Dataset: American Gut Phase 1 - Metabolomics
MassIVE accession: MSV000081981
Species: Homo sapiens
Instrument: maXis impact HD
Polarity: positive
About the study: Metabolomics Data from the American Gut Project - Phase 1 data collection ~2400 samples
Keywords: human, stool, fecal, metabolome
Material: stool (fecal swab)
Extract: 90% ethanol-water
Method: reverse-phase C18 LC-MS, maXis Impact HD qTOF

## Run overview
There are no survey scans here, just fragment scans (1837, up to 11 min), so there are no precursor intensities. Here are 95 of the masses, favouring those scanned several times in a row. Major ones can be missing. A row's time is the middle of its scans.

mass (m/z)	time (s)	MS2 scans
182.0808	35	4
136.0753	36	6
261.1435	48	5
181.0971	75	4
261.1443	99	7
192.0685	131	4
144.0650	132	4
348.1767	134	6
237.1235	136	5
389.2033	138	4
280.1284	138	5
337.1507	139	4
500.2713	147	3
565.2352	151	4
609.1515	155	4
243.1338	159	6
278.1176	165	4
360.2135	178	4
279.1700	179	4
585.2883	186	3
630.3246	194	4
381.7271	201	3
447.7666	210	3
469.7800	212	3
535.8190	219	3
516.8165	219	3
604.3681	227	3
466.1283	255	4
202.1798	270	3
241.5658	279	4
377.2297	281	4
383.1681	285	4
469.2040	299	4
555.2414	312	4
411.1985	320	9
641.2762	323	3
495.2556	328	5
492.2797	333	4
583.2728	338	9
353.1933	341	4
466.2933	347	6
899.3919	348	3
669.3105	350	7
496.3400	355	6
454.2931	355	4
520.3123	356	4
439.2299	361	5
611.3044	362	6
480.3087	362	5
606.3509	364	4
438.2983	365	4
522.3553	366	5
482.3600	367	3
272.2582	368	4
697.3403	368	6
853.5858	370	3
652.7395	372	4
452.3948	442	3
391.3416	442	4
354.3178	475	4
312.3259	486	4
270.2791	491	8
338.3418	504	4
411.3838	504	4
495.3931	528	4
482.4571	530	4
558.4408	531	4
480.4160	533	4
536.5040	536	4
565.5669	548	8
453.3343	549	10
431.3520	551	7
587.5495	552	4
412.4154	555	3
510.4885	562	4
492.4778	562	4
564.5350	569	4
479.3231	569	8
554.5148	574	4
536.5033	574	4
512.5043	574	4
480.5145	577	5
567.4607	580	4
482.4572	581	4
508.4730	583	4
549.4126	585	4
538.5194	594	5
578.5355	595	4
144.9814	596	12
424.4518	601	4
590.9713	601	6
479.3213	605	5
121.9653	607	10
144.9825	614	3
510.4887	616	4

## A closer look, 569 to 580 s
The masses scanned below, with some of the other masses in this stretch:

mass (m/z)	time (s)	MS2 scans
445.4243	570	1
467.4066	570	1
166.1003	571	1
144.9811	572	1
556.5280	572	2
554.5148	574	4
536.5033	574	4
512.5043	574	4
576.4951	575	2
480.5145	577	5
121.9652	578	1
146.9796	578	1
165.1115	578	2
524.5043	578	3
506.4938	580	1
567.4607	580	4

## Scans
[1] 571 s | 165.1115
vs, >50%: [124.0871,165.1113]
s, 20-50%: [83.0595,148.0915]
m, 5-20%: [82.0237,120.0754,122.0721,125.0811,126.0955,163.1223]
Small ions: 125.0811 C5H9N4+, 83.0595 C4H7N2+.

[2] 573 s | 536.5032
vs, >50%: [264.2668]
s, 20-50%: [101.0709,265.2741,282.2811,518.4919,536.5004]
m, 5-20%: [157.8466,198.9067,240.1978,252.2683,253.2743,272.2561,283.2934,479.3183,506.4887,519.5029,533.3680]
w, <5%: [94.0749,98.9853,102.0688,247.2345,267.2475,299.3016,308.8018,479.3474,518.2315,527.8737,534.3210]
Tentatively the lipid Cer 34:2;O2 (C34H65NO3, [M+H]+). Estimated probability 0.54.
Peak formulas, by exact mass: 252.2683: C17H34N+ | 264.2668: C18H34N+ | 272.2561: C16H34NO2+ | 506.4887: C33H64NO2+ (CH2O lost) | 518.4919: C34H64NO2+ (H2O lost) | 536.5004: C34H66NO3+ (precursor)

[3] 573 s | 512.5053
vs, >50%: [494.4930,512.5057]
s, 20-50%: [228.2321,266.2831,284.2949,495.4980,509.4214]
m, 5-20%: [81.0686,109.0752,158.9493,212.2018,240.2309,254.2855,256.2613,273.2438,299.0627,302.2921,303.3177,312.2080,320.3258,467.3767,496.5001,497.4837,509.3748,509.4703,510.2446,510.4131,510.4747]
C32H66NO3+; most likely C32H65NO3 as [M+H]+. No structure assigned. Estimated probability 0.84. Class: Sphingolipids.
Peak formulas, by exact mass: 81.0686: C6H9+ | 228.2321: C14H30NO+ | 240.2309: C15H30NO+ | 256.2613: C16H34NO+ | 266.2831: C18H36N+ | 284.2949: C18H38NO+ | 494.4930: C32H64NO2+ (H2O lost) | 512.5057: C32H66NO3+ (precursor)

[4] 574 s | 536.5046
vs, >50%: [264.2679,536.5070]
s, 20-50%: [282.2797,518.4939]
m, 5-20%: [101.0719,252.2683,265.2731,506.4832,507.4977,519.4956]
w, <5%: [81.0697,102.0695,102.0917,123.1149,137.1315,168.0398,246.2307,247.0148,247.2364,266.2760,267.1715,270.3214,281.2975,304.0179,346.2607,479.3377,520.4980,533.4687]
[M+H]+ of Cer 18:1;O2/16:1, C34H65NO3 (rule-based lipid annotation).
Peak formulas, by exact mass: 252.2683: C17H34N+ | 264.2679: C18H34N+ | 282.2797: C18H36NO+ | 518.4939: C34H64NO2+ (H2O lost) | 536.5070: C34H66NO3+ (precursor)

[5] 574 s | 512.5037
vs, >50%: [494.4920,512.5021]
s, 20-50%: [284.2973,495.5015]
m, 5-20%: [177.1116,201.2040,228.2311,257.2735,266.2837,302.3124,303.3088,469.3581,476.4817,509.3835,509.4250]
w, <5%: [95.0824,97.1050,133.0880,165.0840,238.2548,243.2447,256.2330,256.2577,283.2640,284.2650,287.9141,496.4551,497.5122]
C32H66NO3+; most likely C32H65NO3 as [M+H]+. No structure assigned. Estimated probability 0.84. Class: Sphingolipids.
Peak formulas, by exact mass: 228.2311: C14H30NO+ | 266.2837: C18H36N+ | 283.2640: C18H35O2+ | 476.4817: C32H62NO+ (2 H2O lost) | 494.4920: C32H64NO2+ (H2O lost) | 512.5021: C32H66NO3+ (precursor)

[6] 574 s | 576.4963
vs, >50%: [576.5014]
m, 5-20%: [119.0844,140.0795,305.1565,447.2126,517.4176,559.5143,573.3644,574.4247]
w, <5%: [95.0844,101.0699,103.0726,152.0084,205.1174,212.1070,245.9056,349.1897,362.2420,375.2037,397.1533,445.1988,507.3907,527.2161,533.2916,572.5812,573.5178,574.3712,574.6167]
Small ions: 119.0844 C9H11+, 101.0699 C4H9N2O+, 95.0844 C7H11+.

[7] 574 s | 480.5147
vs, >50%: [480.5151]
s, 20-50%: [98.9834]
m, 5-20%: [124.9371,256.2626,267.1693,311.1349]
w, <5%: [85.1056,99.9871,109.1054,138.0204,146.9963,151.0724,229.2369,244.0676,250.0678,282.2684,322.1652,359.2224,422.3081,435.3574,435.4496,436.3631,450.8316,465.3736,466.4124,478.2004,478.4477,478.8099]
Ion formula probably C32H66NO+. This scan alone may not settle the call.

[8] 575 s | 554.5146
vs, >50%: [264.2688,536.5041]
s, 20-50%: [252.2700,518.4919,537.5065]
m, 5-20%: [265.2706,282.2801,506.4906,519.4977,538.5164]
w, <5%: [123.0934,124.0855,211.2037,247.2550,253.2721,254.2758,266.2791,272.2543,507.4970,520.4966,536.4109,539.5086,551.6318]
[M+H]+ of C34H67NO4. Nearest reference: Cer 34:1;O3; the fit is partial. (ceramide).
Peak formulas, by exact mass: 506.4906: C33H64NO2+ (CH4O2 lost) | 518.4919: C34H64NO2+ (2 H2O lost) | 536.5041: C34H66NO3+ (H2O lost)

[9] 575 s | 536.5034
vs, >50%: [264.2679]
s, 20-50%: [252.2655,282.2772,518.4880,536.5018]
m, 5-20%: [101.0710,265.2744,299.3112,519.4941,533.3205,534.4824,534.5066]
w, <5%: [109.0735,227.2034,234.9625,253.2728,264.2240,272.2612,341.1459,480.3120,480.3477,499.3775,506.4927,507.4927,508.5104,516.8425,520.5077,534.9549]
Elutes with scan 8, and the two masses fit one molecule, C34H67NO4, as [M+H]+ there and [M+H-H2O]+ here. Going by this scan only: ceramide; Cer 18:1;O2/16:1; C34H65NO3; [M+H]+.
Peak formulas, by exact mass: 264.2679: C18H34N+ | 282.2772: C18H36NO+ | 536.5018: C34H66NO3+ (precursor)

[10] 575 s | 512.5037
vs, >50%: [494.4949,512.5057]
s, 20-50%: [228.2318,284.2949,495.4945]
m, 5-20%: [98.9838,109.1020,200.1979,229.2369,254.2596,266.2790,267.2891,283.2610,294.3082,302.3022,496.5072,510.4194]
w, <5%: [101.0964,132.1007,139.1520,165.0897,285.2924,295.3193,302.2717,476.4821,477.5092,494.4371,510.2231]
The ion is C32H66NO3+. This scan alone may not settle the call.

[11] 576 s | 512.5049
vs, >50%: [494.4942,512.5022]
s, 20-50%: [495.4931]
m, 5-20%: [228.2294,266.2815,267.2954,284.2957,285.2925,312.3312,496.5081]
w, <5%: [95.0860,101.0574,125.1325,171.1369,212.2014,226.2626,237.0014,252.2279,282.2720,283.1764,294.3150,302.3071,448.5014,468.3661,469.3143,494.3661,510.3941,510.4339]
C32H66NO3+; most likely C32H65NO3 as [M+H]+. No structure assigned. Estimated probability 0.90. Class: Sphingolipids.
Peak formulas, by exact mass: 95.0860: C7H11+ | 125.1325: C9H17+ | 294.3150: C20H40N+ | 494.4942: C32H64NO2+ (H2O lost) | 512.5022: C32H66NO3+ (precursor)

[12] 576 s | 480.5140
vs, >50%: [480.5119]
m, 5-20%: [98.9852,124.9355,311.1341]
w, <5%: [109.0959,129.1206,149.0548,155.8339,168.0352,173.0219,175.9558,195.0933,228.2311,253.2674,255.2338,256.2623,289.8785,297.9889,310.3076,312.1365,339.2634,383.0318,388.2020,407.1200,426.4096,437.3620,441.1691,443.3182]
Ion formula probably C32H66NO+. This scan alone may not settle the call.

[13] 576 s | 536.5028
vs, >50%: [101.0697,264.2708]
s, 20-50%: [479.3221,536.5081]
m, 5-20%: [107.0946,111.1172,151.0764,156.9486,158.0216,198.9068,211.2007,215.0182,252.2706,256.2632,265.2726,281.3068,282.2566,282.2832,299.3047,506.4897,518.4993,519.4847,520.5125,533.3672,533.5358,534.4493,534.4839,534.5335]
Comes out with scan 8, and the two masses fit one molecule, C34H67NO4, as [M+H]+ there and [M+H-H2O]+ here. So this ion is probably C34H66NO3+.

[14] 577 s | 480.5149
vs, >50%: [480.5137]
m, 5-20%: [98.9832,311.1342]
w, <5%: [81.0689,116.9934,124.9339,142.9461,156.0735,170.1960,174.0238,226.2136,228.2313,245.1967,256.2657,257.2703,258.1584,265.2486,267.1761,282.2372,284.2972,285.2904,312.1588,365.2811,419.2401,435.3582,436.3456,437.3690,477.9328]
Ion formula probably C32H66NO+. This scan alone may not settle the call.

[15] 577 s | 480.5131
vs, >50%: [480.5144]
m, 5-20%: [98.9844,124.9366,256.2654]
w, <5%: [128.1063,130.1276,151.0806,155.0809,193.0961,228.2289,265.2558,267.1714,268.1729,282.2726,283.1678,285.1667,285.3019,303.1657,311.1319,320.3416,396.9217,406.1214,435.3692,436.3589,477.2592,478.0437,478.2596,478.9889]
Ion formula probably C32H66NO+. This scan alone may not settle the call.

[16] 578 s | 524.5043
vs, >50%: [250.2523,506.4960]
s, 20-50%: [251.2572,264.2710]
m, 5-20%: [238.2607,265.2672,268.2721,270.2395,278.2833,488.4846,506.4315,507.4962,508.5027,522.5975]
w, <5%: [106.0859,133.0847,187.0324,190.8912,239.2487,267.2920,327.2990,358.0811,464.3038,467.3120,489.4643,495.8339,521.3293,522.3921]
The ion is C33H66NO3+. This scan alone may not settle the call.

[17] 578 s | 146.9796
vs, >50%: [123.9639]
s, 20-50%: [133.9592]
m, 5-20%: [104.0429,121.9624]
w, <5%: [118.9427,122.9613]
Reads as inorganic or metal-containing ion. Estimated probability 0.80.

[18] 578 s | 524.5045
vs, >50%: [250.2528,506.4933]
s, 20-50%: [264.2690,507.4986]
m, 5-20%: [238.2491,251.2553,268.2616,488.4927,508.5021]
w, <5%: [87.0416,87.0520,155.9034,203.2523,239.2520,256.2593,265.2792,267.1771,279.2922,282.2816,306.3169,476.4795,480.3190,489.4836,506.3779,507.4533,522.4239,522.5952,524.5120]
C33H66NO3+; most likely C33H65NO3 as [M+H]+. No structure assigned. Estimated probability 0.96. Class: Sphingolipids.
Peak formulas, by exact mass: 250.2528: C17H32N+ | 264.2690: C18H34N+ | 268.2616: C17H34NO+ | 506.4933: C33H64NO2+ (H2O lost)

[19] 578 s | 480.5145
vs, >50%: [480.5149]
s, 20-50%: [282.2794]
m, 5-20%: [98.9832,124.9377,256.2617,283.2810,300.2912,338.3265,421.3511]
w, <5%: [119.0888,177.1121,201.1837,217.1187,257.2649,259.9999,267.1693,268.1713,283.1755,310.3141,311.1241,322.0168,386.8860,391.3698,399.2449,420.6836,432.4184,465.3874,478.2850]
Ion formula probably C32H66NO+.

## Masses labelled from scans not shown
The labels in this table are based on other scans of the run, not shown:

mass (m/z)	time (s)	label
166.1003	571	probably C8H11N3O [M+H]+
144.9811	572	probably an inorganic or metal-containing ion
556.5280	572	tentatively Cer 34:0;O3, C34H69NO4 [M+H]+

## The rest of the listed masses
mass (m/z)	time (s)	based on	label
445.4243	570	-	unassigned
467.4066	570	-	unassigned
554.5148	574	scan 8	tentatively Cer 34:1;O3 or an isomer, C34H67NO4 [M+H]+
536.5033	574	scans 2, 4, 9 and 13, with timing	Cer 18:1;O2/16:1, C34H65NO3 [M+H]+, though it may just be [M+H-H2O]+ of the molecule that gives 554.5148 (tentatively Cer 34:1;O3 or an isomer)
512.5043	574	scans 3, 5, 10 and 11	probably C32H65NO3 [M+H]+
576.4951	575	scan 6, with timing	probably [M+Na]+ of the molecule that gives 554.5148 (tentatively Cer 34:1;O3 or an isomer)
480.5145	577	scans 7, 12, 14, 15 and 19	tentatively C32H66NO+
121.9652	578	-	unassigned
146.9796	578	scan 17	probably an inorganic or metal-containing ion
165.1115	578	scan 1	unassigned
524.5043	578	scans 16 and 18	probably C33H65NO3 [M+H]+
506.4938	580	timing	probably [M+H-H2O]+ of the molecule that gives 524.5043 (C33H65NO3)
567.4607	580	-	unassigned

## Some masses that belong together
- At 574 s, 2 masses probably come from one molecule, tentatively Cer 34:1;O3 or an isomer (C34H67NO4): 554.5148 [M+H]+ and 576.4951 [M+Na]+.
- At 578 s, 2 masses probably come from one molecule, C33H65NO3: 524.5043 [M+H]+ and 506.4938 [M+H-H2O]+.